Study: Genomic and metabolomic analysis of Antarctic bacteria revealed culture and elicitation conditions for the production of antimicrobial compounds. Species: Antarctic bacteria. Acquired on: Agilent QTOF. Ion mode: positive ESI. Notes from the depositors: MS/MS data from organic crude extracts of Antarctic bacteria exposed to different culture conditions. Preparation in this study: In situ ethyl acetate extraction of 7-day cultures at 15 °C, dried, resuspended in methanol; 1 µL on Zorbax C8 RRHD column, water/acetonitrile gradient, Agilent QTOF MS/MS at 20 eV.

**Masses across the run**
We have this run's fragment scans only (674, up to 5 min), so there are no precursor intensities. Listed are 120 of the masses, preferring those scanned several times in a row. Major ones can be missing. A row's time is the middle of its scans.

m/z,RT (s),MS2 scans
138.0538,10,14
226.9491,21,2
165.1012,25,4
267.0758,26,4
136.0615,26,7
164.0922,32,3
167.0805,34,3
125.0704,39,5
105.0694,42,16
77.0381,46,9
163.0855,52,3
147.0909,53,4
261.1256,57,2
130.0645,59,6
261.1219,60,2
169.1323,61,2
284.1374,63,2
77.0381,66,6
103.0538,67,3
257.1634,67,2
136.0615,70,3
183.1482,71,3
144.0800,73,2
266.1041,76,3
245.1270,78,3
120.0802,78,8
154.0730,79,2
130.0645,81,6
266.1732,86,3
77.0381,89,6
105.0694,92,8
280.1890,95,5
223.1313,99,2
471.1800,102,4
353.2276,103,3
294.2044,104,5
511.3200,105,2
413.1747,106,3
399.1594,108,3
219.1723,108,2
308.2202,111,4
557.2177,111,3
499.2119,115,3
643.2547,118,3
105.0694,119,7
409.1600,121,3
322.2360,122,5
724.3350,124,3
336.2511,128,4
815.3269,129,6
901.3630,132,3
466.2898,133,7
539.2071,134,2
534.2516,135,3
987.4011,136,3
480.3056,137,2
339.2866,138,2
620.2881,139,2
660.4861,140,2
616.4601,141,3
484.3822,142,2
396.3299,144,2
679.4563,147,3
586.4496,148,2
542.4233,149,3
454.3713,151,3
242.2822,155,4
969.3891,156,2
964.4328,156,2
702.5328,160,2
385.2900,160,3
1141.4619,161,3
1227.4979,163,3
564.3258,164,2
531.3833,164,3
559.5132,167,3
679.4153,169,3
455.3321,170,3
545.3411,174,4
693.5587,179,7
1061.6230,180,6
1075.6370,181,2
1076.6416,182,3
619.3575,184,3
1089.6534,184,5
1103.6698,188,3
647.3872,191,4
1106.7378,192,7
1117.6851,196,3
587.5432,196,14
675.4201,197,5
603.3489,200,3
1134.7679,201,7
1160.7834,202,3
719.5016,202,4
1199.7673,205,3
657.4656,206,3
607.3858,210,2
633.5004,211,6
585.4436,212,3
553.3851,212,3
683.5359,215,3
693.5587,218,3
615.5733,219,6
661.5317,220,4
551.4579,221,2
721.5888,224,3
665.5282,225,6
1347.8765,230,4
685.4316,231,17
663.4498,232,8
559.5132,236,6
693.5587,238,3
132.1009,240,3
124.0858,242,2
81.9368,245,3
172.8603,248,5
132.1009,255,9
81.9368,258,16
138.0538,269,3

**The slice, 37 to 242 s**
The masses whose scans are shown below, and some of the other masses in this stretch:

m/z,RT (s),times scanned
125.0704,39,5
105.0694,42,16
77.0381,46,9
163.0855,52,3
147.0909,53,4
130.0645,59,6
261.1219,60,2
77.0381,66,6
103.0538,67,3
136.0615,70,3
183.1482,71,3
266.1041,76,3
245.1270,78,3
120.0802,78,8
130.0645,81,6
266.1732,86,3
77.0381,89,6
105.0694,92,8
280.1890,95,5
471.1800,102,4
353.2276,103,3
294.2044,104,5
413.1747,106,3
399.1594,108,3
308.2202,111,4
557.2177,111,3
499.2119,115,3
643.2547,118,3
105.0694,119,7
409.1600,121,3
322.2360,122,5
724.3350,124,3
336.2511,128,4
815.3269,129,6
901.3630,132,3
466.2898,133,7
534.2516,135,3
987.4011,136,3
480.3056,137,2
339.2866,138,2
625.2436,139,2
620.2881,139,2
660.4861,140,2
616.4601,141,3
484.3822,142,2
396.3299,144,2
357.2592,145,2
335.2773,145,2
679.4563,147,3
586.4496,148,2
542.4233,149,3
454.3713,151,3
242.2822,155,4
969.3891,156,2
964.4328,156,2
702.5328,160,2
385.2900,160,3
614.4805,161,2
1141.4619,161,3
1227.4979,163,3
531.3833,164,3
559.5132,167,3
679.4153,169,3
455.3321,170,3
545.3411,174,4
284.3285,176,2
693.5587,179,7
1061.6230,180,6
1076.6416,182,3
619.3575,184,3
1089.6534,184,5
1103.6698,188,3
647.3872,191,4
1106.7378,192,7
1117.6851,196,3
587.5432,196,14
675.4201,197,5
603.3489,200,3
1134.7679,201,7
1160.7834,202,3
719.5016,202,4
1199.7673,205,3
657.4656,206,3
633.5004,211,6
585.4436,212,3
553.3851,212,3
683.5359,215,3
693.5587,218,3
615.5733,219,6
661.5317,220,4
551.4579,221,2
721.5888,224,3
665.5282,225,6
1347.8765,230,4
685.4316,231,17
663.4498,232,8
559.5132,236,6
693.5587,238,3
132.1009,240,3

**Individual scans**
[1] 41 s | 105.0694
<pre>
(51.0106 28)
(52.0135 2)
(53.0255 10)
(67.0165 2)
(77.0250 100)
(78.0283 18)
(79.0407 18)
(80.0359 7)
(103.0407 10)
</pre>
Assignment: Best ion formula, uncertain: C8H9+. This scan alone may not settle the call. Some main peaks are unassigned, so the spectrum may be mixed.

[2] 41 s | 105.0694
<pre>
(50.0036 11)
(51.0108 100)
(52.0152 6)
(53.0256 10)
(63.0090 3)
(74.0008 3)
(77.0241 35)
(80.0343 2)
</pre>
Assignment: Best ion formula, uncertain: C8H9+. Some main peaks are unassigned, so the spectrum may be mixed.

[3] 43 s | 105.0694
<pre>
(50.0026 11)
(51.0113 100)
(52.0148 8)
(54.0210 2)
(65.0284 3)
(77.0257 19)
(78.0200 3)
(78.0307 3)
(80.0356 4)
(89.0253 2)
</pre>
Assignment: Best ion formula, uncertain: C8H9+. Some main peaks are unassigned, so the spectrum may be mixed.

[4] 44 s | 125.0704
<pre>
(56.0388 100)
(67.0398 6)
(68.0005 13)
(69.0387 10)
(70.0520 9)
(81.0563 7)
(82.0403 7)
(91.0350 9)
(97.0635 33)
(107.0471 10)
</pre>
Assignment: Composition C6H9N2O+; not identified further. This scan alone may not settle the call.

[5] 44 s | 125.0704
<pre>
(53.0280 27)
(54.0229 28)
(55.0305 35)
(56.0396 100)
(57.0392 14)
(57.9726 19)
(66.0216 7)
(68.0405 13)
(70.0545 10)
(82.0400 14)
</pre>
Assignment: Composition C6H9N2O+; not identified further. This scan alone may not settle the call. Some main peaks are unassigned, so the spectrum may be mixed.

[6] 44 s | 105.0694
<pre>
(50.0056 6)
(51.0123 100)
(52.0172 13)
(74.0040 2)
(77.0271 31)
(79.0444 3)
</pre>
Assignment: Best ion formula, uncertain: C8H9+. Some main peaks are unassigned, so the spectrum may be mixed.

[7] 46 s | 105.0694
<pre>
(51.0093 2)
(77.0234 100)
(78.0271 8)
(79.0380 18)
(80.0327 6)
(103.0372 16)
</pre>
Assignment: Best ion formula, uncertain: C8H9+. This scan alone may not settle the call.

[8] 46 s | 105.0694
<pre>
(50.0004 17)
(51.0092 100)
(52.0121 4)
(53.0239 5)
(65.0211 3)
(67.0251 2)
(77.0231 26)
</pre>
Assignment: Best ion formula, uncertain: C8H9+. Some main peaks are unassigned, so the spectrum may be mixed.

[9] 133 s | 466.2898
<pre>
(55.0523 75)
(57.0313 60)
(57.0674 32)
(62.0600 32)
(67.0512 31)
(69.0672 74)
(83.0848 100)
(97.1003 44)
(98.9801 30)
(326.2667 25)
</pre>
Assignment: Composition C22H45NO7P+; not identified further. This scan alone may not settle the call. Some main peaks are unassigned, so the spectrum may be mixed.

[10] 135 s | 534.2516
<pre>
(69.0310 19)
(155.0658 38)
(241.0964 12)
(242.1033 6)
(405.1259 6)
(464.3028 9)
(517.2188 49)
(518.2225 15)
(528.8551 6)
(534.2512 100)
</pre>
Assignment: Composition C24H40NO12+; not identified further. This scan alone may not settle the call.

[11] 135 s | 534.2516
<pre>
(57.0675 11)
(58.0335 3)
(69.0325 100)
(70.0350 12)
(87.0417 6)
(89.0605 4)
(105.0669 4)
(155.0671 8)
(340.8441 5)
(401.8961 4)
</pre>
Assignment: C24H40NO12+; most likely C24H36O12 as [M+NH4]+. No structure assigned. This scan alone may not settle the call.
Assigned peaks: 69.0325 = C4H5O+ | 89.0605 = C4H9O2+
Ranked candidates for C24H36O12 [M+NH4]+: CC1CC(=O)OC(C)CC(=O)OC(C)CC(=O)OC(C)CC(=O)OC(C)CC(=O)OC(C)CC(=O)O1, p=43% | something else, p=57%

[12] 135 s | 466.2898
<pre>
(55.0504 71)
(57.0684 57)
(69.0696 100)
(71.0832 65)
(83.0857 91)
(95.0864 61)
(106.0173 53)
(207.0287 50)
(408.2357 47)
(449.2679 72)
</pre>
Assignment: Composition C22H45NO7P+; not identified further. This scan alone may not settle the call.

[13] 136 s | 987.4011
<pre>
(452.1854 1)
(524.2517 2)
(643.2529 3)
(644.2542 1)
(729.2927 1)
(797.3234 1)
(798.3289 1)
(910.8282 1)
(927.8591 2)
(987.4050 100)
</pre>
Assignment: C44H68NaO23+; most likely C44H68O23 as [M+Na]+. No structure assigned. Likely class: Carboxylic acids and derivatives. This scan alone may not settle the call.
Ranked candidates for C44H68O23 [M+Na]+: CC(O)CC(=O)OC(C)CC(=O)OC(C)CC(=O)OC(C)CC(=O)OC(C)CC(=O)OC(C)CC(=O)OC(C)CC(=O)OC(C)CC(=O)OC(C)CC(=O)OC(C)CC(=O)OC(C)CC(=O)O (in silico), p=16% | something else, p=84%

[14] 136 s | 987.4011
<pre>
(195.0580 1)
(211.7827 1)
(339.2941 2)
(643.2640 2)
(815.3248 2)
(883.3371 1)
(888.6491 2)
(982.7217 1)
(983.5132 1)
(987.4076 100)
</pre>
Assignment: Composition C44H68NaO23+; not identified further. This scan alone may not settle the call.

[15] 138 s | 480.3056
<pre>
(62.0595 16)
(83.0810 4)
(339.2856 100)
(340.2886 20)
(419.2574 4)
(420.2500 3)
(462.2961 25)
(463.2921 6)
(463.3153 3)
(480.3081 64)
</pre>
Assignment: [M+H]+ of LPE 18:1, C23H46NO7P (rule-based lipid annotation). The chain is known only by its carbons and double bonds.
Assigned peaks: 62.0595 = C2H8NO+ | 339.2856 = C21H39O3+ | 419.2574 = C21H40O6P+ | 462.2961 = C23H45NO6P+ | 480.3081 = C23H47NO7P+ (precursor)

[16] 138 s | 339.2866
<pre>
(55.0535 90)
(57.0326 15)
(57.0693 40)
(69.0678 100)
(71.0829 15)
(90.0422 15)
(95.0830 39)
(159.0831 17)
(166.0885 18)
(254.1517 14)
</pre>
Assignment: Composition C21H39O3+; not identified further. This scan alone may not settle the call. Some main peaks are unassigned, so the spectrum may be mixed.

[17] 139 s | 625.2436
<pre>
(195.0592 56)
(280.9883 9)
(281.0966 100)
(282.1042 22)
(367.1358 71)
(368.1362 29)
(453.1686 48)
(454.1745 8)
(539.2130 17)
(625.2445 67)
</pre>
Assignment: [M+Na]+ of C28H42O14; best candidate, uncertain: CC1CC(=O)OC(C)CC(=O)OC(C)CC(=O)OC(C)CC(=O)OC(C)CC(=O)OC(C)CC(=O)OC(C)CC(=O)O1.
Assigned peaks: 280.9883 = C9H6NaO9+ | 453.1686 = C20H30NaO10+ | 625.2445 = C28H42NaO14+ (precursor)
Ranked candidates for C28H42O14 [M+Na]+: CC1CC(=O)OC(C)CC(=O)OC(C)CC(=O)OC(C)CC(=O)OC(C)CC(=O)OC(C)CC(=O)OC(C)CC(=O)O1, p=58% | CCC1OC(=O)C(CC)OC(=O)C(CC)OC(=O)C(CC)OC(=O)C(CC)OC(=O)C(CC)OC(=O)C(CC)OC1=O, p=6% | something else, p=36%

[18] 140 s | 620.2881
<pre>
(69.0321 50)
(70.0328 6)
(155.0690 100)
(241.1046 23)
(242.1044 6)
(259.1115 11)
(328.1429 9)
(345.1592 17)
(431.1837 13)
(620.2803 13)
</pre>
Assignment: Elutes with scan 17, and together they fit one molecule, C28H42O14, as [M+Na]+ there and [M+NH4]+ here. [M+NH4]+ of C28H42O14; best candidate, uncertain: CC1CC(=O)OC(C)CC(=O)OC(C)CC(=O)OC(C)CC(=O)OC(C)CC(=O)OC(C)CC(=O)OC(C)CC(=O)O1.
Assigned peaks: 69.0321 = C4H5O+ | 155.0690 = C8H11O3+ | 241.1046 = C12H17O5+ | 259.1115 = C19H15O+
Ranked candidates for C28H42O14 [M+NH4]+: CC1CC(=O)OC(C)CC(=O)OC(C)CC(=O)OC(C)CC(=O)OC(C)CC(=O)OC(C)CC(=O)OC(C)CC(=O)O1, p=60% | something else, p=40%

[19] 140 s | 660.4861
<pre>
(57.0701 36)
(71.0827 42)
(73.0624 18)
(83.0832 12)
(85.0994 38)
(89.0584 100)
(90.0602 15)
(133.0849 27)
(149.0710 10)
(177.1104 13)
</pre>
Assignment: C32H70NO12+; most likely C32H66O12 as [M+NH4]+. No structure assigned. This scan alone may not settle the call.
Assigned peaks: 57.0701 = C4H9+ | 85.0994 = C6H13+ | 89.0584 = C4H9O2+ | 133.0849 = C6H13O3+ | 177.1104 = C8H17O4+
Ranked candidates for C32H66O12 [M+NH4]+: CCCCCCCCCCOCCOCCOCCOCCOCCOCCOCCOCCOCCOCCOCCO, p=39% | CC(C)CCCCCCCOCCOCCOCCOCCOCCOCCOCCOCCOCCOCCOCCO, p=3% | something else, p=58%

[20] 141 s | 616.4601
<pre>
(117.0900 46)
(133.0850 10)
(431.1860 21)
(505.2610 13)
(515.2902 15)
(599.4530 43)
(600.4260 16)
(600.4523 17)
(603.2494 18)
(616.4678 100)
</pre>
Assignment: Best ion formula, uncertain: C30H66NO11+. This scan alone may not settle the call.

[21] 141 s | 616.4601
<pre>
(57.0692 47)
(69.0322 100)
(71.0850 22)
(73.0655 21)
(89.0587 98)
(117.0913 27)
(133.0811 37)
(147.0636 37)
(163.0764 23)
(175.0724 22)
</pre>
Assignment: Best ion formula, uncertain: C30H66NO11+.
Assigned peaks: 57.0692 = C4H9+ | 69.0322 = C4H5O+ | 71.0850 = C5H11+ | 73.0655 = C4H9O+ | 89.0587 = C4H9O2+ | 117.0913 = C6H13O2+ | 147.0636 = C6H11O4+ | 163.0764 = C10H11O2+

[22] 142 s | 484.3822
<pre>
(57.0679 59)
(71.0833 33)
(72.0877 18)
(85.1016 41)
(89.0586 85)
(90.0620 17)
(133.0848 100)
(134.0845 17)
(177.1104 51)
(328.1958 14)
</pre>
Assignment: Best ion formula, uncertain: C24H54NO8+. This scan alone may not settle the call.
Assigned peaks: 85.1016 = C6H13+ | 89.0586 = C4H9O2+ | 133.0848 = C6H13O3+ | 177.1104 = C8H17O4+ | 328.1958 = C13H30NO8+
Ranked candidates for C24H50O8 [M+NH4]+: CCCCCCCCCCOCCOCCOCCOCCOCCOCCOCCO, p=24% | something else, p=76%

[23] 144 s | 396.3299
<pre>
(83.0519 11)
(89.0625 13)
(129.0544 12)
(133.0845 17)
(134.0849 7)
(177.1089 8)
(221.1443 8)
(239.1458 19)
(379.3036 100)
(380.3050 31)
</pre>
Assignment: [M+NH4]+ of C20H42O6; a weak lead is 2-[2-[2-[2-(2-decoxyethoxy)ethoxy]ethoxy]ethoxy]ethanol, CCCCCCCCCCOCCOCCOCCOCCOCCO or something close to it. Likely class: Organooxygen compounds. This scan alone may not settle the call.
Assigned peaks: 129.0544 = C6H9O3+ | 133.0845 = C6H13O3+ | 239.1458 = C10H23O6+ | 379.3036 = C20H43O6+
Ranked candidates for C20H42O6 [M+NH4]+: 2-[2-[2-[2-(2-decoxyethoxy)ethoxy]ethoxy]ethoxy]ethanol, CCCCCCCCCCOCCOCCOCCOCCOCCO, p=30% | something else, p=70%

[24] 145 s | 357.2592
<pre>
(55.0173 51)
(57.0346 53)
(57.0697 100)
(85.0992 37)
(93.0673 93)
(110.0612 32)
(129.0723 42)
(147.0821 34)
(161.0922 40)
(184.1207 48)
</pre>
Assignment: Best ion formula, uncertain: C20H37O5+. This scan alone may not settle the call. Some main peaks are unassigned, so the spectrum may be mixed.

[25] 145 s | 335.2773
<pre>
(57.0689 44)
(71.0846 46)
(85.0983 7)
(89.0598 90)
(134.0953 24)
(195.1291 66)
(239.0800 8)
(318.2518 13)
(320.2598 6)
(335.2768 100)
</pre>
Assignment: C18H39O5+; most likely C18H38O5 as [M+H]+. No structure assigned.
Assigned peaks: 57.0689 = C4H9+ | 71.0846 = C5H11+ | 335.2768 = C18H39O5+ (precursor)
Ranked candidates for C18H38O5 [M+H]+: 2-[2-[2-(2-decoxyethoxy)ethoxy]ethoxy]ethanol, CCCCCCCCCCOCCOCCOCCOCCO, p=42% | 2-[2-(2-dodecylperoxyethoxy)ethoxy]ethanol, CCCCCCCCCCCCOOCCOCCOCCO, p=9% | something else, p=49%

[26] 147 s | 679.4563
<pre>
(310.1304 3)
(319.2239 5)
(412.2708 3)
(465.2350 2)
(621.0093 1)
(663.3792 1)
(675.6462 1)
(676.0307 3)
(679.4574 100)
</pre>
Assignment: Best ion formula, uncertain: C33H68NaO12+. Another ion of the same compound would help confirm this.

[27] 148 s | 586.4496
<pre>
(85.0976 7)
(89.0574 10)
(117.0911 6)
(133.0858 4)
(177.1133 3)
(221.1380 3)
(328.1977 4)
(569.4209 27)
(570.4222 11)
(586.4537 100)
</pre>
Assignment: Composition C29H64NO10+; not identified further.
Assigned peaks: 117.0911 = C6H13O2+ | 133.0858 = C6H13O3+ | 177.1133 = C8H17O4+ | 221.1380 = C10H21O5+ | 328.1977 = C13H30NO8+ | 569.4209 = C29H61O10+ | 586.4537 = C29H64NO10+ (precursor)

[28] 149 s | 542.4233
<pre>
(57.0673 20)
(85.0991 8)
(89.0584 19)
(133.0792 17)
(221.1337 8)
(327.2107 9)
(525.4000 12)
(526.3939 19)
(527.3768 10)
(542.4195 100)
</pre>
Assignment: Best ion formula, uncertain: C27H60NO9+.

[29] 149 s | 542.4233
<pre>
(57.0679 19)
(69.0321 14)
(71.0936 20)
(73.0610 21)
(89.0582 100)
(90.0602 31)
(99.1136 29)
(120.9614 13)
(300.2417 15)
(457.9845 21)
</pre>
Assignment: Best ion formula, uncertain: C27H60NO9+. Some main peaks are unassigned, so the spectrum may be mixed.

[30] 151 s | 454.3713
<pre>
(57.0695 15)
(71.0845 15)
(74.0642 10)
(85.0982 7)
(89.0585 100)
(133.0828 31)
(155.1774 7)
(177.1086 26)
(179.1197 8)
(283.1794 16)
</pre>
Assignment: C23H52NO7+; most likely C23H48O7 as [M+NH4]+. No structure assigned. Likely class: Organooxygen compounds. This scan alone may not settle the call.
Assigned peaks: 57.0695 = C4H9+ | 71.0845 = C5H11+ | 89.0585 = C4H9O2+ | 155.1774 = C11H23+
Ranked candidates for C23H48O7 [M+NH4]+: CCCCCCCCCCCOCCOCCOCCOCCOCCOCCO, p=19% | something else, p=81%

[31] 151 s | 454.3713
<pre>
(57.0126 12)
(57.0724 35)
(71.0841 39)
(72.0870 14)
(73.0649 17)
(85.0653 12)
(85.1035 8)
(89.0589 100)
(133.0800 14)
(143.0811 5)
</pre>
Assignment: C23H52NO7+; most likely C23H48O7 as [M+NH4]+. No structure assigned. Likely class: Organooxygen compounds.
Assigned peaks: 71.0841 = C5H11+ | 73.0649 = C4H9O+ | 85.0653 = C5H9O+ | 89.0589 = C4H9O2+
Ranked candidates for C23H48O7 [M+NH4]+: CCCCCCCCCCCOCCOCCOCCOCCOCCOCCO, p=21% | something else, p=79%

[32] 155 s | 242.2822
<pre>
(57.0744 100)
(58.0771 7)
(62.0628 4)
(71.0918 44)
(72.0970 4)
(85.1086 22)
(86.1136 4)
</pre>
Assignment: Best ion formula, uncertain: C16H36N+. Some main peaks are unassigned, so the spectrum may be mixed.

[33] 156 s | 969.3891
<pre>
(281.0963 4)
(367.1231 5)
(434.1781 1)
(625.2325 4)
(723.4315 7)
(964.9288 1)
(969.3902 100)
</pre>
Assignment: C44H66NaO22+; most likely C44H66O22 as [M+Na]+. No structure assigned. This scan alone may not settle the call.
Ranked candidates for C44H66O22 [M+Na]+: CC1CC(=O)OC(C)CC(=O)OC(C)CC(=O)OC(C)CC(=O)OC(C)CC(=O)OC(C)CC(=O)OC(C)CC(=O)OC(C)CC(=O)OC(C)CC(=O)OC(C)CC(=O)OC(C)CC(=O)O1 (in silico), p=13% | something else, p=87%

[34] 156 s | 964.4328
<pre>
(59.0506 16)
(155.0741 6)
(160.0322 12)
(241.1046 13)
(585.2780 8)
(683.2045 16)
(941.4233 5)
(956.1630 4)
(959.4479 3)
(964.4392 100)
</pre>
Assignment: Comes out with scan 33, and the two masses fit one molecule, C44H66O22, as [M+Na]+ there and [M+NH4]+ here. So this ion is probably C44H70NO22+.

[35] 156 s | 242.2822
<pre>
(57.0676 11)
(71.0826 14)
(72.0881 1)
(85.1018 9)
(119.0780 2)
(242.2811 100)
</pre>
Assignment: Composition C16H36N+; not identified further. This scan alone may not settle the call.

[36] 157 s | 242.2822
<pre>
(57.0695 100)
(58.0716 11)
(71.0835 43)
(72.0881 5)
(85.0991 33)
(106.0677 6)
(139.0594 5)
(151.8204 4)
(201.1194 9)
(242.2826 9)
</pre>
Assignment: Composition C16H36N+; not identified further. This scan alone may not settle the call.
Assigned peaks: 57.0695 = C4H9+ | 242.2826 = C16H36N+ (precursor)

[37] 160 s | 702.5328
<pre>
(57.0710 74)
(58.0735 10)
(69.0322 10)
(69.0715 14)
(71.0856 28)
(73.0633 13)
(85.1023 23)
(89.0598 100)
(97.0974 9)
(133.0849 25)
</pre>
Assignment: C35H76NO12+; most likely C35H72O12 as [M+NH4]+. No structure assigned. Likely class: Organooxygen compounds.
Assigned peaks: 57.0710 = C4H9+ | 69.0322 = C4H5O+ | 71.0856 = C5H11+ | 73.0633 = C4H9O+ | 85.1023 = C6H13+ | 89.0598 = C4H9O2+ | 133.0849 = C6H13O3+

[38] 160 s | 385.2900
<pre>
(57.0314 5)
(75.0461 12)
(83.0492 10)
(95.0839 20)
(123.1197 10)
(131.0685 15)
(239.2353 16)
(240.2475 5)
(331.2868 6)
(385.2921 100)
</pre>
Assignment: Likely 3,6,9,12-Tetraoxatetracosan-1-ol, CCCCCCCCCCCCOCCOCCOCCOCCO or a close isomer (C20H42O5, [M+Na]+). Another ion of the same compound would help confirm this.
Assigned peaks: 83.0492 = C5H7O+ | 131.0685 = C6H11O3+ | 239.2353 = C16H31O+ | 385.2921 = C20H42NaO5+ (precursor)

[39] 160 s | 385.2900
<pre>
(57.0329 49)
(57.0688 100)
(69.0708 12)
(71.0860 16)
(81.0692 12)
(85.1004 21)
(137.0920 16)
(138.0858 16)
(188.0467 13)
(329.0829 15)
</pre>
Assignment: [M+Na]+ of C20H42O5; a weak lead is 3,6,9,12-Tetraoxatetracosan-1-ol, CCCCCCCCCCCCOCCOCCOCCOCCO or something close to it. Another ion of the same compound would help confirm this.
Assigned peaks: 57.0329 = C3H5O+ | 57.0688 = C4H9+ | 69.0708 = C5H9+ | 71.0860 = C5H11+ | 81.0692 = C6H9+ | 85.1004 = C6H13+ | 137.0920 = C7H14NaO+

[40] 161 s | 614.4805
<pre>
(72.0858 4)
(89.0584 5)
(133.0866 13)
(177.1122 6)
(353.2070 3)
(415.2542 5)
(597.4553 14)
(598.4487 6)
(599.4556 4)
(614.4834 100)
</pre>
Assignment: Best ion formula, uncertain: C31H68NO10+.
Assigned peaks: 89.0584 = C4H9O2+ | 133.0866 = C6H13O3+ | 177.1122 = C8H17O4+ | 415.2542 = C18H39O10+ | 597.4553 = C31H65O10+ | 598.4487 = C30H64NO10+ | 614.4834 = C31H68NO10+ (precursor)

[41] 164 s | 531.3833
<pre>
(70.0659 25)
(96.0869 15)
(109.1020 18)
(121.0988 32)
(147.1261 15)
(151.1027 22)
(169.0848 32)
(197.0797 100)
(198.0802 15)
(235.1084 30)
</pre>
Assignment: Low-mass fragments fit 109.1020 C8H13+, 70.0659 C4H8N+. Possible markers: 70.0659 (proline immonium).

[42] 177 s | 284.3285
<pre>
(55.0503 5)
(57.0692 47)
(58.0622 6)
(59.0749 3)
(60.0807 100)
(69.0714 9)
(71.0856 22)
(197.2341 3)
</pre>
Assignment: C19H42N+; most likely C19H42N as [M]+. No structure assigned.
Assigned peaks: 57.0692 = C4H9+ | 60.0807 = C3H10N+ | 71.0856 = C5H11+
Ranked candidates for C19H42N [M]+: cetrimonium, CCCCCCCCCCCCCCCC[N+](C)(C)C, p=17% | something else, p=83%

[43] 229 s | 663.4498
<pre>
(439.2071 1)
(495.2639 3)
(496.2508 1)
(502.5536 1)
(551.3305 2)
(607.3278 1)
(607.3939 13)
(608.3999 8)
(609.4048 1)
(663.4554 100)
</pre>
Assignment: C42H63O4P, [M+H]+: Tris(2,4-di-tert-butylphenyl)phosphate or an isomer (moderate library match). CC(C)(C)c1ccc(OP(=O)(Oc2ccc(C(C)(C)C)cc2C(C)(C)C)Oc2ccc(C(C)(C)C)cc2C(C)(C)C)c(C(C)(C)C)c1.
Assigned peaks: 495.2639 = C30H40O4P+ | 551.3305 = C34H48O4P+ | 607.3939 = C38H56O4P+ | 663.4554 = C42H64O4P+ (precursor)

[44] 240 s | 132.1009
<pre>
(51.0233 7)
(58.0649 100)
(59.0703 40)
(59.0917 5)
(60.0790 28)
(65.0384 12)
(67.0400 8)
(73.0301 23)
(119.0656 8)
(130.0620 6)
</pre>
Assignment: Composition C6H14NO2+; not identified further.
Assigned peaks: 51.0233 = C4H3+ | 58.0649 = C3H8N+ | 60.0790 = C3H10N+ | 65.0384 = C5H5+
Ranked candidates: (2-hydroxy-3-oxopropyl)-trimethylazanium, C[N+](C)(C)CC(O)C=O as [M]+, p=4% | acetyloxymethyl(trimethyl)azanium, CC(=O)OC[N+](C)(C)C as [M]+, p=4% | Beta-alanine betaine, C[N+](C)(C)CCC(=O)[O-] as [M]+, p=4% | something else, p=88%

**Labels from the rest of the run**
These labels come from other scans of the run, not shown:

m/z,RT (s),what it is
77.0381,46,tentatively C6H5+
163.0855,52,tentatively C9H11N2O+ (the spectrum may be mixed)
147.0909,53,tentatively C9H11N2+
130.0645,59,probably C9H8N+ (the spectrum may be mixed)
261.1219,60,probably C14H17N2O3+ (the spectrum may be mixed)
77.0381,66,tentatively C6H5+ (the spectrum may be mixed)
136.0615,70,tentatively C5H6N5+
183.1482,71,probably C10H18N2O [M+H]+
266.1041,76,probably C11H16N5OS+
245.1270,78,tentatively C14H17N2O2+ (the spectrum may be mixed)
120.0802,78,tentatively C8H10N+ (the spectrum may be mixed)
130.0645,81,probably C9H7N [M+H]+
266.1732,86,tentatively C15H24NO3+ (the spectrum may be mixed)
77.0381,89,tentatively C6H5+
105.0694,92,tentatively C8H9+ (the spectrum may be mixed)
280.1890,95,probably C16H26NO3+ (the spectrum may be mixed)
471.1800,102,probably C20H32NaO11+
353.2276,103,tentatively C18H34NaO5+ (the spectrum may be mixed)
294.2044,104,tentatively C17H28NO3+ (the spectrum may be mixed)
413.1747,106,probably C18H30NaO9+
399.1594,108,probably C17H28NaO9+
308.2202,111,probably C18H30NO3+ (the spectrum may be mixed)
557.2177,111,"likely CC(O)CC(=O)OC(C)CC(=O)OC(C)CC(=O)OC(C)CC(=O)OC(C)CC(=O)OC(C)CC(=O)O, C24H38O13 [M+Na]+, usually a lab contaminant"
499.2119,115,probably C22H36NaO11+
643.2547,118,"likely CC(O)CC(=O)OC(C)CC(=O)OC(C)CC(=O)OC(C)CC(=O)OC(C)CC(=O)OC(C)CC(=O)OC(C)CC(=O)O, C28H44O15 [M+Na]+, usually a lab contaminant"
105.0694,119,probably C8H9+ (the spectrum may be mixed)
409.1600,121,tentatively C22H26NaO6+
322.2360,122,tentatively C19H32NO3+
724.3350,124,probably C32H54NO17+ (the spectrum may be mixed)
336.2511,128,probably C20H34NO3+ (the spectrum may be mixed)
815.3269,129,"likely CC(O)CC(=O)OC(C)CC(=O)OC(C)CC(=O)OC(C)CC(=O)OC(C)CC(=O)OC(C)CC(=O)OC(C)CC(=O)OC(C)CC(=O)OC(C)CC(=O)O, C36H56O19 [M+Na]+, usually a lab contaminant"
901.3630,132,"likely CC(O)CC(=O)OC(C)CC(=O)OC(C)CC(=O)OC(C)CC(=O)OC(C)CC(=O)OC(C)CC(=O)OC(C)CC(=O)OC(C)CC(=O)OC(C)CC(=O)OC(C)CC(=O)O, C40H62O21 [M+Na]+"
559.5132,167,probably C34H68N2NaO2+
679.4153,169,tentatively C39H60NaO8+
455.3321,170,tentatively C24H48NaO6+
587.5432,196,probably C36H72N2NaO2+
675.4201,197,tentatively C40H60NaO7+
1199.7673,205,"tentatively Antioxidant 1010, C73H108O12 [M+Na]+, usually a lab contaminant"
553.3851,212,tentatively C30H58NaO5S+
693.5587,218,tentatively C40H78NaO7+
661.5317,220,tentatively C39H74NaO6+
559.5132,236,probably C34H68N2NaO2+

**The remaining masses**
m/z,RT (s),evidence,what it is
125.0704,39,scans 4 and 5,probably C6H9N2O+
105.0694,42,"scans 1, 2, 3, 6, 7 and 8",tentatively C8H9+ (the spectrum may be mixed)
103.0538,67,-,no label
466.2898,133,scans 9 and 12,probably C22H45NO7P+ (the spectrum may be mixed)
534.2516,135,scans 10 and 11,probably C24H36O12 [M+NH4]+
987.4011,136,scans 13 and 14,probably C44H68O23 [M+Na]+
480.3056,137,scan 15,"LPE 18:1, C23H46NO7P [M+H]+"
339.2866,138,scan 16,probably C21H39O3+ (the spectrum may be mixed)
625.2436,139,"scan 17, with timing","probably [M+Na]+ of the molecule that gives 620.2881 (C28H42O14), usually a lab contaminant"
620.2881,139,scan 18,"tentatively CC1CC(=O)OC(C)CC(=O)OC(C)CC(=O)OC(C)CC(=O)OC(C)CC(=O)OC(C)CC(=O)OC(C)CC(=O)O1, C28H42O14 [M+NH4]+, usually a lab contaminant"
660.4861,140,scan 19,"probably C32H66O12 [M+NH4]+, in a PEG-type series, so probably a contaminant"
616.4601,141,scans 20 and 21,"tentatively C30H66NO11+, in a PEG-type series, so probably a contaminant"
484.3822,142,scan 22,"tentatively C24H54NO8+, in a PEG-type series, so probably a contaminant"
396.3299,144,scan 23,"tentatively 2-[2-[2-[2-(2-decoxyethoxy)ethoxy]ethoxy]ethoxy]ethanol or an isomer, C20H42O6 [M+NH4]+, usually a lab contaminant"
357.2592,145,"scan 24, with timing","tentatively C20H37O5+ (the spectrum may be mixed), though it may just be [M+Na]+ of the molecule that gives 335.2773 (C18H38O5)"
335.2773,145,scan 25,probably C18H38O5 [M+H]+
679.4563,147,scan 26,tentatively C33H68NaO12+
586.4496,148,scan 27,"C29H64NO10+, in a PEG-type series, so probably a contaminant"
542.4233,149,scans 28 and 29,"tentatively C27H60NO9+, in a PEG-type series, so probably a contaminant"
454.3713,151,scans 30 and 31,"probably C23H48O7 [M+NH4]+, in a PEG-type series, so probably a contaminant"
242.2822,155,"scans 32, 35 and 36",tentatively C16H36N+ (the spectrum may be mixed)
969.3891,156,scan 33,probably C44H66O22 [M+Na]+
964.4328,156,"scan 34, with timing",probably [M+NH4]+ of the molecule that gives 969.3891 (C44H66O22)
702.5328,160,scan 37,probably C35H72O12 [M+NH4]+
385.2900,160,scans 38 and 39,"likely 3,6,9,12-Tetraoxatetracosan-1-ol or an isomer, C20H42O5 [M+Na]+, usually a lab contaminant"
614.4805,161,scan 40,tentatively C31H68NO10+
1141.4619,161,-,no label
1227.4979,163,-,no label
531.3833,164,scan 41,no label
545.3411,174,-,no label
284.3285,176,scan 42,probably C19H42N [M]+
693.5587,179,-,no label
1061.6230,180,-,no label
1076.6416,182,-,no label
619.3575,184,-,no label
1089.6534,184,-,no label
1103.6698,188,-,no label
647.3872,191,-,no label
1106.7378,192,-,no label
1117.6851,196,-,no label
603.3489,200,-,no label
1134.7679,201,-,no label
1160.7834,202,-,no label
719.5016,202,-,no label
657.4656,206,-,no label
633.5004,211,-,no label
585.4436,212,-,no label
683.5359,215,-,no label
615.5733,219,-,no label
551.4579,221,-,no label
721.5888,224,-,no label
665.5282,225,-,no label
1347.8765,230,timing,"probably [2M+Na]+ of the molecule that gives 663.4498 (tentatively Tris(2,4-di-tert-butylphenyl)phosphate or an isomer), usually a lab contaminant"
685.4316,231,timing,"probably [M+Na]+ of the molecule that gives 663.4498 (tentatively Tris(2,4-di-tert-butylphenyl)phosphate or an isomer), usually a lab contaminant"
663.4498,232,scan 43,"tentatively Tris(2,4-di-tert-butylphenyl)phosphate or an isomer, C42H63O4P [M+H]+, usually a lab contaminant"
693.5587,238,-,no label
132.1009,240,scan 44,C6H14NO2+

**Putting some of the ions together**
- At 139 s, 2 masses probably come from one molecule, tentatively CC1CC(=O)OC(C)CC(=O)OC(C)CC(=O)OC(C)CC(=O)OC(C)CC(=O)OC(C)CC(=O)OC(C)CC(=O)O1 (C28H42O14), usually a lab contaminant: 620.2881 [M+NH4]+ and 625.2436 [M+Na]+.
- At 156 s, 2 masses probably come from one molecule, C44H66O22: 969.3891 [M+Na]+ and 964.4328 [M+NH4]+.
- At 232 s, 3 masses probably come from one molecule, tentatively Tris(2,4-di-tert-butylphenyl)phosphate or an isomer (C42H63O4P), usually a lab contaminant: 663.4498 [M+H]+, 685.4316 [M+Na]+ and 1347.8765 [2M+Na]+.